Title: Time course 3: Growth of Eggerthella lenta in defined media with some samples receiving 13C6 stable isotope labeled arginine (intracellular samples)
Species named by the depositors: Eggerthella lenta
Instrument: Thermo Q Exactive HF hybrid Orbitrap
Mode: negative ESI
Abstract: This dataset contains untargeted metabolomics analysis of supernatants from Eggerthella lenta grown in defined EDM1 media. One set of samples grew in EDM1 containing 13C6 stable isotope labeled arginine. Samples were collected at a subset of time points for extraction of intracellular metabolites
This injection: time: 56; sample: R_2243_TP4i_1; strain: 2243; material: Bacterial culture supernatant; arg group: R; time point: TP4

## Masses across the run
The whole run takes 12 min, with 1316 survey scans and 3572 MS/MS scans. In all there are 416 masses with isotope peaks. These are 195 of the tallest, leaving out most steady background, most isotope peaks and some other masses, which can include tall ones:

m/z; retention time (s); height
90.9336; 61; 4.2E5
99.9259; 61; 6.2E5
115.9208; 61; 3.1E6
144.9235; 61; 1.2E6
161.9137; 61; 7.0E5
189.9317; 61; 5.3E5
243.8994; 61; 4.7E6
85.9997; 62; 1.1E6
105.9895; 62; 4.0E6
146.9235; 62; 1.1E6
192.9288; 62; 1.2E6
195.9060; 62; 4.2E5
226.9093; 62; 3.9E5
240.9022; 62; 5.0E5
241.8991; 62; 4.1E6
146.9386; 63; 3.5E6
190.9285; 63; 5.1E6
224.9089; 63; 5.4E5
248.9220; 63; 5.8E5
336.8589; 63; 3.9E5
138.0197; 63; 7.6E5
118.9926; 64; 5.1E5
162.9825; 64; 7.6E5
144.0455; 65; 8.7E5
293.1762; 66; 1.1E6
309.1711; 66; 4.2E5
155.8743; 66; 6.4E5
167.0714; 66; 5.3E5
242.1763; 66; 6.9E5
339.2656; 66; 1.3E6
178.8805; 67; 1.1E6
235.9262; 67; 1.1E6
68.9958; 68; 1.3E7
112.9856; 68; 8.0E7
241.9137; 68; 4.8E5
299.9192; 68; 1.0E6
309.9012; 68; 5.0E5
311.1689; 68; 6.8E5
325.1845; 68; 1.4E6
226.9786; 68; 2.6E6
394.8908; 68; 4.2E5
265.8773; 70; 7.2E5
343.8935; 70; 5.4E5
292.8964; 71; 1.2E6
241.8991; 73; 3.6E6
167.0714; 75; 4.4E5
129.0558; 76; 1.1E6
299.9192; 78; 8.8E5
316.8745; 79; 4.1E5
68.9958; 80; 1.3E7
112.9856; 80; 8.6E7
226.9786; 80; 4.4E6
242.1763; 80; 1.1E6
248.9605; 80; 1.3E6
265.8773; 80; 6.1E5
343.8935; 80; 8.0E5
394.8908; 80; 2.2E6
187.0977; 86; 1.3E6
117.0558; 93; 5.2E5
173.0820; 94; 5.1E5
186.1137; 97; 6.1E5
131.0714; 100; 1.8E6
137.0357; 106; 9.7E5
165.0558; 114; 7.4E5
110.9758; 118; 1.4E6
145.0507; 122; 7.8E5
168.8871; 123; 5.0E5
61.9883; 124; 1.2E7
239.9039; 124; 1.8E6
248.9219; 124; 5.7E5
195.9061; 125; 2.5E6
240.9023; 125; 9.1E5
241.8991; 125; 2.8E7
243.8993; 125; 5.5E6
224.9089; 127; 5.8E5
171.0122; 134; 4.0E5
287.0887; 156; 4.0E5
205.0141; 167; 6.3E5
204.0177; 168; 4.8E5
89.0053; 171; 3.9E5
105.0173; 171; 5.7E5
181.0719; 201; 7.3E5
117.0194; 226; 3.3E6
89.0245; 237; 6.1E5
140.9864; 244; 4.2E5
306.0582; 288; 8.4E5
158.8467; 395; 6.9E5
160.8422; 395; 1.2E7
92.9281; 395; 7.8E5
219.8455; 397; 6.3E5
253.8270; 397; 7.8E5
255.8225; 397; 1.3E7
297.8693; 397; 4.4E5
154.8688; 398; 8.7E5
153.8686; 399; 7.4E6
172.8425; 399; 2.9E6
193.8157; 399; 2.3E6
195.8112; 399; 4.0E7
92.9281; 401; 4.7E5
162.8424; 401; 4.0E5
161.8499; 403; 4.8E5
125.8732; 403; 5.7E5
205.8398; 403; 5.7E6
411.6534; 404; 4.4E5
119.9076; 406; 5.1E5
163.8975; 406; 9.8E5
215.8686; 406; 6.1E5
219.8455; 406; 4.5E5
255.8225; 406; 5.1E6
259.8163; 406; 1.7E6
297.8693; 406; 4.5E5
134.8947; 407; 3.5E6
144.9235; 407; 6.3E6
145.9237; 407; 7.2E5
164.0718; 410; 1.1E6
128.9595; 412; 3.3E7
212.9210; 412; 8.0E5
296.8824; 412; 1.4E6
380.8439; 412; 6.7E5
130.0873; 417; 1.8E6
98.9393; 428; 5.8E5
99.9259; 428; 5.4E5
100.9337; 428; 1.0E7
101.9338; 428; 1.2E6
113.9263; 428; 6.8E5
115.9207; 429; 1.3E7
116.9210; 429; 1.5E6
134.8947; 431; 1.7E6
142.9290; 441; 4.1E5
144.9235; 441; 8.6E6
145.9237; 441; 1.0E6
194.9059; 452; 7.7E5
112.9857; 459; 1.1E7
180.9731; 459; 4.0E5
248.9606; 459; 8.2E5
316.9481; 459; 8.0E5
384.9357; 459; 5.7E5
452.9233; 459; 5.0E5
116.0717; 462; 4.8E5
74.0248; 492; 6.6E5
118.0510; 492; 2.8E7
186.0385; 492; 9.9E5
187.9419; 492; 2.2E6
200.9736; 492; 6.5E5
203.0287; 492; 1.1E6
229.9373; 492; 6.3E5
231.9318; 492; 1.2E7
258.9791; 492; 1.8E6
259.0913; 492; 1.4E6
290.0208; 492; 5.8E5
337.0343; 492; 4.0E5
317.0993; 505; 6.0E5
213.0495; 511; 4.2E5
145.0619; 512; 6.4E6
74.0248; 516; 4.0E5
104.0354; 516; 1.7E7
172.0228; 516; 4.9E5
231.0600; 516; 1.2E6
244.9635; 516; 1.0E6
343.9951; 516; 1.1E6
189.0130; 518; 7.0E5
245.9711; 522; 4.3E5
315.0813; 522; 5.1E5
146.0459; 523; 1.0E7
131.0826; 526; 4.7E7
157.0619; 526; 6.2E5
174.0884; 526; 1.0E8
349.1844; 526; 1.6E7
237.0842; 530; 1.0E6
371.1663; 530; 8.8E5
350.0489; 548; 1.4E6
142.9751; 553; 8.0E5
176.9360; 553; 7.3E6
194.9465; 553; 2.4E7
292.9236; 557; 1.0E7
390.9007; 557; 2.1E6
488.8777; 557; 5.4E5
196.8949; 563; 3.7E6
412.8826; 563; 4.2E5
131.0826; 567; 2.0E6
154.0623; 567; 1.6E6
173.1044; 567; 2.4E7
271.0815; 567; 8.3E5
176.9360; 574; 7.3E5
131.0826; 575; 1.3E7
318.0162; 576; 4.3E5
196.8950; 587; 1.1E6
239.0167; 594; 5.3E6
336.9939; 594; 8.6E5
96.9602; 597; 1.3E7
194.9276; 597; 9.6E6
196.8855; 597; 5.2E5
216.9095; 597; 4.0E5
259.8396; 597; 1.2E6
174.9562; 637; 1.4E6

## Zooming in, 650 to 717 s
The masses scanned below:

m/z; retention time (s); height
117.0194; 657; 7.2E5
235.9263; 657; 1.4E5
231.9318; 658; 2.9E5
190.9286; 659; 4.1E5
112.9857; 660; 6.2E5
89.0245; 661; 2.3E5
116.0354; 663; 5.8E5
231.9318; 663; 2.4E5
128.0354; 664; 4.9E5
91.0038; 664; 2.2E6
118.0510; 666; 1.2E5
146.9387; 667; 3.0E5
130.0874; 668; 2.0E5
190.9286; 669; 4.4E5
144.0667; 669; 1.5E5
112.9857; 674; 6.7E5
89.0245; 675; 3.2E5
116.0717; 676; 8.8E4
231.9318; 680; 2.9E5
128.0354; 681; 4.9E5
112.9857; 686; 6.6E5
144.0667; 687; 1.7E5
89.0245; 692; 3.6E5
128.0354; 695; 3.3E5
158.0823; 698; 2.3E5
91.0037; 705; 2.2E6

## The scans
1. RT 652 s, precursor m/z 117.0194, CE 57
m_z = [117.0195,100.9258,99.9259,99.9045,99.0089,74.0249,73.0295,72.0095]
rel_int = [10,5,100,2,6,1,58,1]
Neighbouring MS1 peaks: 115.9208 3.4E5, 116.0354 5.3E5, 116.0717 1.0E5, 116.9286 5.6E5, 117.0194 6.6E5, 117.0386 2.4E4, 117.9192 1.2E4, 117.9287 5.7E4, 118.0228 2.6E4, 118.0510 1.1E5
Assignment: Likely Succinic acid, O=C(O)CCC(=O)O (C4H6O4, [M-H]-). The spectrum may be mixed.

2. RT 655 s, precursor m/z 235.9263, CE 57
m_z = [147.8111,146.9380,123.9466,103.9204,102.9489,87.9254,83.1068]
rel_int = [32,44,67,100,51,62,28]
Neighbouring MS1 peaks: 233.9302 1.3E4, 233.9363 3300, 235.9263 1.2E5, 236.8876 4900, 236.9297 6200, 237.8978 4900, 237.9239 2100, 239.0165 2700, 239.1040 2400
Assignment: Reads as inorganic or metal-containing ion.

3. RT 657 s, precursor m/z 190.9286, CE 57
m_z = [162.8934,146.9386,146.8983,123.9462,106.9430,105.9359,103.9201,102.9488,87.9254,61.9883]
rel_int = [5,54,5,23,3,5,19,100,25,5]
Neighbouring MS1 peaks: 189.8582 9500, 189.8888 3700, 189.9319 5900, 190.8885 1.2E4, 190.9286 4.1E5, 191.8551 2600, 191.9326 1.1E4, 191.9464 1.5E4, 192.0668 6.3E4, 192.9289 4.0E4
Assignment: Reads as inorganic or metal-containing ion.

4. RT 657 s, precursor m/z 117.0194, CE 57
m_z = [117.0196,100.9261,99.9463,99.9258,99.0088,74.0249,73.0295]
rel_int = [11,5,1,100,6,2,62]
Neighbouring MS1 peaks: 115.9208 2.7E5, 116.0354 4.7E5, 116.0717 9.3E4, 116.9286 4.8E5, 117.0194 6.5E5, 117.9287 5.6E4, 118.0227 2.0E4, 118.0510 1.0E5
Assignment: Likely Succinic acid, O=C(O)CCC(=O)O (C4H6O4, [M-H]-).

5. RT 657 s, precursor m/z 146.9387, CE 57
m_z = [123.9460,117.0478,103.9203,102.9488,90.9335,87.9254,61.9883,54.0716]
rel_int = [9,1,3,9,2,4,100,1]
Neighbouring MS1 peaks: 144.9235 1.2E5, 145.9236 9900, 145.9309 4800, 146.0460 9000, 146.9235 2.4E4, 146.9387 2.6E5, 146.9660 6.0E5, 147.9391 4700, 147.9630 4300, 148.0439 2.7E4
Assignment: Reads as inorganic or metal-containing ion. The spectrum may be mixed.

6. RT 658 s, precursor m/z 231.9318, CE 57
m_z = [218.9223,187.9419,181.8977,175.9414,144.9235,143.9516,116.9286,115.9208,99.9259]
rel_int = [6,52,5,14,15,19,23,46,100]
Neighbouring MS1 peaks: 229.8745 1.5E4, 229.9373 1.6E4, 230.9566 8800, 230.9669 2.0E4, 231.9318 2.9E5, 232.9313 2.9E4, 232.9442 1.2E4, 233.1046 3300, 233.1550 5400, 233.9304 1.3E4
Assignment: Reads as inorganic or metal-containing ion.

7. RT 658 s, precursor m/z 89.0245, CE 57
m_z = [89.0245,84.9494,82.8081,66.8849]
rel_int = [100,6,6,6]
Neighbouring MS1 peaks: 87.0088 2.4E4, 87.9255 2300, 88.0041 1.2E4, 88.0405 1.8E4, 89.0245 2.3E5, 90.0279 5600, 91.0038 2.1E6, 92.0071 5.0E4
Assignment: Ion formula probably C3H5O3-. A better scan would help confirm this.

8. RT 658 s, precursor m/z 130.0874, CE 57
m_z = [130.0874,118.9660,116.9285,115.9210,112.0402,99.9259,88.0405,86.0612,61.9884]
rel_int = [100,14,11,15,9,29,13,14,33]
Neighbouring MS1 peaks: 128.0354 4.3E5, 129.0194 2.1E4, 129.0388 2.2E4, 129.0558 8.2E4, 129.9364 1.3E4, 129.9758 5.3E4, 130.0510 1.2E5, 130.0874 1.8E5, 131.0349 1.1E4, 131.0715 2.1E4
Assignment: Ion formula probably C6H12NO2-. The spectrum may be mixed.

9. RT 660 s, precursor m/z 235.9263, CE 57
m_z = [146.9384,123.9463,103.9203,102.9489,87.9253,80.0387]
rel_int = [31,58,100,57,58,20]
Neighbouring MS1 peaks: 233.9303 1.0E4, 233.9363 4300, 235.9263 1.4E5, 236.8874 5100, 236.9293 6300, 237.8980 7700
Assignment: Reads as inorganic or metal-containing ion.

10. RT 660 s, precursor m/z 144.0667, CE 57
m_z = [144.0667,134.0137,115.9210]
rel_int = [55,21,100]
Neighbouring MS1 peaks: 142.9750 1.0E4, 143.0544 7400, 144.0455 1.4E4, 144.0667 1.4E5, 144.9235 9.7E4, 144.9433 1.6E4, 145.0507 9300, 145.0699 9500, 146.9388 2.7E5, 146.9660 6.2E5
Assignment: Ion formula probably C6H10NO3-. A better scan would help confirm this.

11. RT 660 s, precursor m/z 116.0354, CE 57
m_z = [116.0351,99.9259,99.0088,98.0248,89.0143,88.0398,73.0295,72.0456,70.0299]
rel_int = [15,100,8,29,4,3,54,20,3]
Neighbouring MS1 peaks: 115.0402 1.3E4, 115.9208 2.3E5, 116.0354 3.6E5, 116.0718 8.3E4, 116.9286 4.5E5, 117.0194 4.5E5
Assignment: Composition C4H6NO3-; not identified further.
Assigned peaks:
  m/z 72.0456 C3H6NO- (loss of CO2)
  m/z 73.0295 C3H5O2- (loss of HNCO)
  m/z 98.0248 C4H4NO2- (loss of H2O)
  m/z 99.0088 C4H3O3- (loss of NH3)
  m/z 116.0351 C4H6NO3- precursor

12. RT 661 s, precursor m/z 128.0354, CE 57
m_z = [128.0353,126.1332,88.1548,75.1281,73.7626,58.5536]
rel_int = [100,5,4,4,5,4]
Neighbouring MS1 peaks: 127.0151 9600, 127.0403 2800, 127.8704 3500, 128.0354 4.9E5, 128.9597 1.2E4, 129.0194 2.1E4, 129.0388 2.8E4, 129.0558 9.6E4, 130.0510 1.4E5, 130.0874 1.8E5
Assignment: Ion formula probably C5H6NO3-. A better scan would help confirm this.

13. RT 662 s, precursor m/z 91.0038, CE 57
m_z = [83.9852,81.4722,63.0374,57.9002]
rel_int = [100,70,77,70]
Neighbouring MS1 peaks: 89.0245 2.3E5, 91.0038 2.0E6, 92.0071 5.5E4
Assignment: Ion formula probably C2H3O4-. Some main peaks are unassigned, so the spectrum may be mixed.

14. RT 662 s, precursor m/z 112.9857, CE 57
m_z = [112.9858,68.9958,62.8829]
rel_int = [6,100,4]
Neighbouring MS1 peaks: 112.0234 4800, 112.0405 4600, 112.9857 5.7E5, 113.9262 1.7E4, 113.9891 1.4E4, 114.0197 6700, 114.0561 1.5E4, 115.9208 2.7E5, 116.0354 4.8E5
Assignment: Tentatively Trifluoroacetic acid, O=C(O)C(F)(F)F (C2HF3O2, [M-H]-). Class: Carboxylic acids and derivatives. A better scan would help confirm this.
Assigned peaks:
  m/z 68.9958 CF3- (loss of CO2)
  m/z 112.9858 C2F3O2- precursor
Ranked candidates for C2HF3O2 [M-H]-:
  Trifluoroacetic acid, O=C(O)C(F)(F)F (0.61)
  2,2-difluoro-2-hydroxyacetyl fluoride, O=C(F)C(O)(F)F (0.06)
  3,3,4-trifluorodioxetane, FC1OOC1(F)F (0.04)
  other (0.29)

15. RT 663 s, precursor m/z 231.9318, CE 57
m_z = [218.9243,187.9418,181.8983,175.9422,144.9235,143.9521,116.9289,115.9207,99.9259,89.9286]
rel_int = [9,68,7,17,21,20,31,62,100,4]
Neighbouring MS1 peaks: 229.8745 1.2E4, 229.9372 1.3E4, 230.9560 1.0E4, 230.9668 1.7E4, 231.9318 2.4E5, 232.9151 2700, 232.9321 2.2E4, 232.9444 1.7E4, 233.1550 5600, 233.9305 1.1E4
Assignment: Reads as inorganic or metal-containing ion.

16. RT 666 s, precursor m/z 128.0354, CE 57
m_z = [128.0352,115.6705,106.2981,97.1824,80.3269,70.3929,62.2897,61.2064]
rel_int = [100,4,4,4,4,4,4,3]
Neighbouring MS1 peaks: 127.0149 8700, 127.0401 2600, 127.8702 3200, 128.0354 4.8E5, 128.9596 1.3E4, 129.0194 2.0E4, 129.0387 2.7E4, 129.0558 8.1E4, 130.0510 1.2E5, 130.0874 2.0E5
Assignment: Composition C5H6NO3-; not identified further. A better scan would help confirm this.

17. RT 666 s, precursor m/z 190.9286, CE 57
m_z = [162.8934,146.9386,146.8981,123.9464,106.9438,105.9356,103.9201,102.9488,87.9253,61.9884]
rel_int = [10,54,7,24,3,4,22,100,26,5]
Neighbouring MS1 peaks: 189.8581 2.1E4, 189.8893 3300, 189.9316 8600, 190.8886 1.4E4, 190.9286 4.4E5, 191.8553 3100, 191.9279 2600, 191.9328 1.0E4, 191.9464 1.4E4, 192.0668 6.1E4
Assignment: Reads as inorganic or metal-containing ion.

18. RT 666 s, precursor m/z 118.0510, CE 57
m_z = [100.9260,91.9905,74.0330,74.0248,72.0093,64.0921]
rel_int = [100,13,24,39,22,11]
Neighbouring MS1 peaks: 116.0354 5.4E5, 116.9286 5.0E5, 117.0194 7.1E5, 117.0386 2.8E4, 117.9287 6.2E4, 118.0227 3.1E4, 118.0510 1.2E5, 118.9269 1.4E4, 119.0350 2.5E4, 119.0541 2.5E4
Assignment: Neutral losses: C2H6O to 72.0093.

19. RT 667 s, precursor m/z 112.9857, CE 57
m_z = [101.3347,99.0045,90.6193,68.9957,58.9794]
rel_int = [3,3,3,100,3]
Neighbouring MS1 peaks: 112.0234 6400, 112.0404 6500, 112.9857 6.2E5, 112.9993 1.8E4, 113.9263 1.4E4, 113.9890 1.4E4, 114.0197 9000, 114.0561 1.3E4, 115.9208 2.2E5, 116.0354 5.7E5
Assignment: Likely Trifluoroacetic acid, O=C(O)C(F)(F)F (C2HF3O2, [M-H]-). Class: Carboxylic acids and derivatives.
Assigned peaks:
  m/z 68.9957 CF3- (loss of CO2)
Ranked candidates for C2HF3O2 [M-H]-:
  Trifluoroacetic acid, O=C(O)C(F)(F)F (0.76)
  other (0.24)

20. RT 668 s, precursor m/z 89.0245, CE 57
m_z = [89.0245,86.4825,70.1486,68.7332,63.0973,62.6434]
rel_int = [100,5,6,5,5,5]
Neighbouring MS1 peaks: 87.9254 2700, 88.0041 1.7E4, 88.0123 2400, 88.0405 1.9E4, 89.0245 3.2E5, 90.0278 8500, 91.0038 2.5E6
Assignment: Ion formula probably C3H5O3-. A better scan would help confirm this.

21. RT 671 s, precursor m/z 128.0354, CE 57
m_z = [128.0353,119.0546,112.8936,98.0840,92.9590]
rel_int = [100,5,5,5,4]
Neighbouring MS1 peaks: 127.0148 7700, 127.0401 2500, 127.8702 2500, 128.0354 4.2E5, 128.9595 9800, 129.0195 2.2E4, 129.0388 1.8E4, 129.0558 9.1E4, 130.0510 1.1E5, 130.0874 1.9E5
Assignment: Ion formula probably C5H6NO3-.

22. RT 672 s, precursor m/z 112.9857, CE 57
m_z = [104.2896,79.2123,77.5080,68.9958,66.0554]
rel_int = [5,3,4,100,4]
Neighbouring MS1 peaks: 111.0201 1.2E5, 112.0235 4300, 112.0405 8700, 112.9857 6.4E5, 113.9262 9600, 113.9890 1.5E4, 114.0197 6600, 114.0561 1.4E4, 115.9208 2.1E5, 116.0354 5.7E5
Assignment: Tentatively Trifluoroacetic acid, O=C(O)C(F)(F)F (C2HF3O2, [M-H]-). Class: Carboxylic acids and derivatives. A better scan would help confirm this.
Assigned peaks:
  m/z 68.9958 CF3- (loss of CO2)
Ranked candidates for C2HF3O2 [M-H]-:
  Trifluoroacetic acid, O=C(O)C(F)(F)F (0.69)
  2,2-difluoro-2-hydroxyacetyl fluoride, O=C(F)C(O)(F)F (0.03)
  other (0.28)

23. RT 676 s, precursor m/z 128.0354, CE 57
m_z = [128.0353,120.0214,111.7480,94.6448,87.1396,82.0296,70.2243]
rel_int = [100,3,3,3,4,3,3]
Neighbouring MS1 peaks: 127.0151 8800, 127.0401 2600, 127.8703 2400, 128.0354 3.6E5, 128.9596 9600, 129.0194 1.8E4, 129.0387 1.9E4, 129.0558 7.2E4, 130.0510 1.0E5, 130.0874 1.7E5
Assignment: Ion formula probably C5H6NO3-. A better scan would help confirm this.

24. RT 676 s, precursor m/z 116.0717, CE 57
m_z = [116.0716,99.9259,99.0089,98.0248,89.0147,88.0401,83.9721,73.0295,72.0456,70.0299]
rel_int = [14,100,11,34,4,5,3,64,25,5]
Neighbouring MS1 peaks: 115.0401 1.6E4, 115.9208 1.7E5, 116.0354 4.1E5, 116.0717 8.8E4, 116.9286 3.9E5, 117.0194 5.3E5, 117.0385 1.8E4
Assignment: Likely formula C5H11NO2 ([M-H]-, ion C5H10NO2-). Some main peaks are unassigned, so the spectrum may be mixed. The spectrum may be mixed.

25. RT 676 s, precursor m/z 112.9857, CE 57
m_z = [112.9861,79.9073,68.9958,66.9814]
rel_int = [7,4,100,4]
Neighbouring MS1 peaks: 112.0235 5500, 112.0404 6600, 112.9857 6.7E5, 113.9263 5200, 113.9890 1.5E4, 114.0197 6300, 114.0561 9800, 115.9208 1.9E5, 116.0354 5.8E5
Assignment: Tentatively Trifluoroacetic acid, O=C(O)C(F)(F)F (C2HF3O2, [M-H]-). Class: Carboxylic acids and derivatives.
Assigned peaks:
  m/z 68.9958 CF3- (loss of CO2)
  m/z 112.9861 C2F3O2- precursor
Ranked candidates for C2HF3O2 [M-H]-:
  Trifluoroacetic acid, O=C(O)C(F)(F)F (0.65)
  2,2-difluoro-2-hydroxyacetyl fluoride, O=C(F)C(O)(F)F (0.06)
  difluoromethyl carbonofluoridate, O=C(F)OC(F)F (0.05)
  other (0.24)

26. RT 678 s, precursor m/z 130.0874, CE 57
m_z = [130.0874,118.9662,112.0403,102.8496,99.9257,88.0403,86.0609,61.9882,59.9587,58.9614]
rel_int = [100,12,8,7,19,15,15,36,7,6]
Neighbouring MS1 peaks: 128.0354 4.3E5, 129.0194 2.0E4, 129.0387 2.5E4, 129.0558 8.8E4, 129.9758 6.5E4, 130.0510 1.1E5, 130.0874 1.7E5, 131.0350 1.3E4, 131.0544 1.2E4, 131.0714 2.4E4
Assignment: Composition C6H12NO2-; not identified further. The spectrum may be mixed.

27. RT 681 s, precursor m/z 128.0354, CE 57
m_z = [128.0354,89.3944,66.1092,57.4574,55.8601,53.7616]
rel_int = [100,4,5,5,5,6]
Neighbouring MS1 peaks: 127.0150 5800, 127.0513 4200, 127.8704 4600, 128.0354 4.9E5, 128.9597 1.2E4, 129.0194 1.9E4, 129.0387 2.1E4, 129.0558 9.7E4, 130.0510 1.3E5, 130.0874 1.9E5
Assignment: Ion formula probably C5H6NO3-. A better scan would help confirm this.

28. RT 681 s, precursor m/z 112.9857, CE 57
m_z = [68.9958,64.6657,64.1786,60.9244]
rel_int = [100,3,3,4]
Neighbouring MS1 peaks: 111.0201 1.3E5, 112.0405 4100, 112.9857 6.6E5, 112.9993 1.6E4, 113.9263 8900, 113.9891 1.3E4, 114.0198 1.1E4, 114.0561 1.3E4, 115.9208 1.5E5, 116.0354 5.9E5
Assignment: Tentatively Trifluoroacetic acid, O=C(O)C(F)(F)F (C2HF3O2, [M-H]-). Class: Carboxylic acids and derivatives. A better scan would help confirm this.
Assigned peaks:
  m/z 68.9958 CF3- (loss of CO2)
Ranked candidates for C2HF3O2 [M-H]-:
  Trifluoroacetic acid, O=C(O)C(F)(F)F (0.59)
  2,2-difluoro-2-hydroxyacetyl fluoride, O=C(F)C(O)(F)F (0.05)
  difluoromethyl carbonofluoridate, O=C(F)OC(F)F (0.03)
  other (0.33)

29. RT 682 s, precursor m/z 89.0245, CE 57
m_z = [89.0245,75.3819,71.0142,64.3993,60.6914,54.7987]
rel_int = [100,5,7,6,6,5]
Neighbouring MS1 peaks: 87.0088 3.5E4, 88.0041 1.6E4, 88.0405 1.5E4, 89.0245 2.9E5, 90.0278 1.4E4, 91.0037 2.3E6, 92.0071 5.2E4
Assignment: Composition C3H5O3-; not identified further. A better scan would help confirm this.

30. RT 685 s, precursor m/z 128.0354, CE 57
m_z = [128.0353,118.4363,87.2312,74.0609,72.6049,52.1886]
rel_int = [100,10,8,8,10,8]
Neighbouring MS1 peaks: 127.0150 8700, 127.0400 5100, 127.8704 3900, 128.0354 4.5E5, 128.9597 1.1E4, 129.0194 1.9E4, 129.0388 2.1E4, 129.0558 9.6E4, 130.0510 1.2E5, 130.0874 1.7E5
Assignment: Composition C5H6NO3-; not identified further. A better scan would help confirm this.

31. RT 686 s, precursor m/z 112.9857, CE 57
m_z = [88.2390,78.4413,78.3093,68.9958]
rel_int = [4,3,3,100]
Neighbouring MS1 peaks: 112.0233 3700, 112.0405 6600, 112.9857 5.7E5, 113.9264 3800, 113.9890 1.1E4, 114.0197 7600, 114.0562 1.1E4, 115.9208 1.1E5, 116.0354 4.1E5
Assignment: Tentatively Trifluoroacetic acid, O=C(O)C(F)(F)F (C2HF3O2, [M-H]-). Class: Carboxylic acids and derivatives. A better scan would help confirm this.
Assigned peaks:
  m/z 68.9958 CF3- (loss of CO2)
Ranked candidates for C2HF3O2 [M-H]-:
  Trifluoroacetic acid, O=C(O)C(F)(F)F (0.55)
  2,2-difluoro-2-hydroxyacetyl fluoride, O=C(F)C(O)(F)F (0.06)
  3,3,4-trifluorodioxetane, FC1OOC1(F)F (0.04)
  other (0.35)

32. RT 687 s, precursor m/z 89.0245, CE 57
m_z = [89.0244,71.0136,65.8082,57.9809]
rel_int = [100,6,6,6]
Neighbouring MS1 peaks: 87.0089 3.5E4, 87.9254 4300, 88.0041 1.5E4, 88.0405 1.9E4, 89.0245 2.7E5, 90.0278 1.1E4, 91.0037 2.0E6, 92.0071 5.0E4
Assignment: Likely formula C3H6O3 ([M-H]-, ion C3H5O3-).

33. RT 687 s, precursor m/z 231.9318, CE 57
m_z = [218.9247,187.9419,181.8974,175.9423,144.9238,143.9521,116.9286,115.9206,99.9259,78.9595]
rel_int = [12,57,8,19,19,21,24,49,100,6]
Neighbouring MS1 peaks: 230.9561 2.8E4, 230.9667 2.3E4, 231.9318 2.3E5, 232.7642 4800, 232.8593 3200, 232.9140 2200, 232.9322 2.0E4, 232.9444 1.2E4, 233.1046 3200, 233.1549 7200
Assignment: Reads as inorganic or metal-containing ion.

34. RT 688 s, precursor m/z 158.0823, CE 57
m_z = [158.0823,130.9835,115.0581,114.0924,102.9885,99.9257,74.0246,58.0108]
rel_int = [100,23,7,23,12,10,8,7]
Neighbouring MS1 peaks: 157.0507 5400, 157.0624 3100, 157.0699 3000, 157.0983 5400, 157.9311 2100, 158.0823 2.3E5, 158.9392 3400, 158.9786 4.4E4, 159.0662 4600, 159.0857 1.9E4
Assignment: Likely formula C7H13NO3 ([M-H]-, ion C7H12NO3-).

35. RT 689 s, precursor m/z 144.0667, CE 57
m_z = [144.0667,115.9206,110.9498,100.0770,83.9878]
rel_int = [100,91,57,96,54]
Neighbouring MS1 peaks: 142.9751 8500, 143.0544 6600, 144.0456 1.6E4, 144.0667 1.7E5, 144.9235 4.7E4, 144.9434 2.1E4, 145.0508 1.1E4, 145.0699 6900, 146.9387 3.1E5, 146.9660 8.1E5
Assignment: Likely formula C6H11NO3 ([M-H]-, ion C6H10NO3-).

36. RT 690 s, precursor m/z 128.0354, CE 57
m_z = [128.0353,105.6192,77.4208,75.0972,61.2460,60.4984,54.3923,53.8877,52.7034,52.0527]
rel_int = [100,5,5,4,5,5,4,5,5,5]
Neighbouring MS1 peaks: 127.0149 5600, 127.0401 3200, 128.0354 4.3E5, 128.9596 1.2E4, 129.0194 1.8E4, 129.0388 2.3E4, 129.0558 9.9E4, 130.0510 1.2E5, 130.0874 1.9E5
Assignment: Composition C5H6NO3-; not identified further. A better scan would help confirm this.

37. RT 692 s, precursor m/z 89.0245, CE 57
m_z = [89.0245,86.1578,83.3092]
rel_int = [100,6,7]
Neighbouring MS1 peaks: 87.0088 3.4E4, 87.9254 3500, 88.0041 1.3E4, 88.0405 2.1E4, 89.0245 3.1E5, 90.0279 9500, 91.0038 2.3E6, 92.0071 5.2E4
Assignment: Composition C3H5O3-; not identified further. A better scan would help confirm this.

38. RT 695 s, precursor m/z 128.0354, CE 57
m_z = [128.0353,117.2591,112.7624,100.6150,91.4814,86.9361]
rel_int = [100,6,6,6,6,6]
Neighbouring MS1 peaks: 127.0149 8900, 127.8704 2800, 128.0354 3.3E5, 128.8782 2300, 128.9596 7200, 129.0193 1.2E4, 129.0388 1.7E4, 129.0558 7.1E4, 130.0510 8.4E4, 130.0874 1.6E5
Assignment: Ion formula probably C5H6NO3-. A better scan would help confirm this.

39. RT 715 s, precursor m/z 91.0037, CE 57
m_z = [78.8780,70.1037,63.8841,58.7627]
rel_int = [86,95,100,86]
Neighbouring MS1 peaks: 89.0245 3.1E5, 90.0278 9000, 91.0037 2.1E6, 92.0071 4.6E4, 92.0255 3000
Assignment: Ion formula probably C2H3O4-. Some main peaks are unassigned, so the spectrum may be mixed.

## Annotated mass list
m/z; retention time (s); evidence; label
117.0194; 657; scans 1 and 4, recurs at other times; likely Succinic acid, C4H6O4 [M-H]- (the spectrum may be mixed) (perhaps background, or a peak's tail)
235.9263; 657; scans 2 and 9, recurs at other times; probably an inorganic or metal-containing ion (perhaps background, or a peak's tail)
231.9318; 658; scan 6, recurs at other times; probably an inorganic or metal-containing ion (perhaps background, or a peak's tail)
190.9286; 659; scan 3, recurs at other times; probably an inorganic or metal-containing ion (perhaps background, or a peak's tail)
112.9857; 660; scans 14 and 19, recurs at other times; likely Trifluoroacetic acid, C2HF3O2 [M-H]-, usually a lab contaminant (perhaps background, or a peak's tail)
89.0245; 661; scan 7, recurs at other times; tentatively C3H5O3- (perhaps background, or a peak's tail)
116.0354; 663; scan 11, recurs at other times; C4H6NO3- (perhaps background, or a peak's tail)
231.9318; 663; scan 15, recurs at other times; probably an inorganic or metal-containing ion (perhaps background, or a peak's tail)
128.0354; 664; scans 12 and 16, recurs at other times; tentatively C5H6NO3- (perhaps background, or a peak's tail)
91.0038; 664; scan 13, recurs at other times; tentatively C2H3O4- (the spectrum may be mixed) (perhaps background, or a peak's tail)
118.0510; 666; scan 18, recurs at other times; unknown (perhaps background, or a peak's tail)
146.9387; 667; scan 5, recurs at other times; probably an inorganic or metal-containing ion (perhaps background, or a peak's tail)
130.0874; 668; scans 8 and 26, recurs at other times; tentatively C6H12NO2- (the spectrum may be mixed) (perhaps background, or a peak's tail)
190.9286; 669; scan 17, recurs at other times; probably an inorganic or metal-containing ion (perhaps background, or a peak's tail)
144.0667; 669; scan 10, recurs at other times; tentatively C6H10NO3- (perhaps background, or a peak's tail)
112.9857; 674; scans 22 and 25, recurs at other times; tentatively Trifluoroacetic acid, C2HF3O2 [M-H]-, usually a lab contaminant (perhaps background, or a peak's tail)
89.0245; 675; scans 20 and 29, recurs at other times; tentatively C3H5O3- (perhaps background, or a peak's tail)
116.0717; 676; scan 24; probably C5H11NO2 [M-H]- (the spectrum may be mixed)
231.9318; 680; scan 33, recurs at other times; probably an inorganic or metal-containing ion (perhaps background, or a peak's tail)
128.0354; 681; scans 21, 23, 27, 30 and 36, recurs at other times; tentatively C5H6NO3- (perhaps background, or a peak's tail)
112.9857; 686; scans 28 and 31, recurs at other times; tentatively Trifluoroacetic acid, C2HF3O2 [M-H]-, usually a lab contaminant (perhaps background, or a peak's tail)
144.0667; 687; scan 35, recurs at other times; probably C6H11NO3 [M-H]- (perhaps background, or a peak's tail)
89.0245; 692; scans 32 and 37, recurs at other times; probably C3H6O3 [M-H]- (perhaps background, or a peak's tail)
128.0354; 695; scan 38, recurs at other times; tentatively C5H6NO3- (perhaps background, or a peak's tail)
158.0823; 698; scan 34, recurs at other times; probably C7H13NO3 [M-H]- (perhaps background, or a peak's tail)
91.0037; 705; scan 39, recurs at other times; tentatively C2H3O4- (the spectrum may be mixed) (perhaps background, or a peak's tail)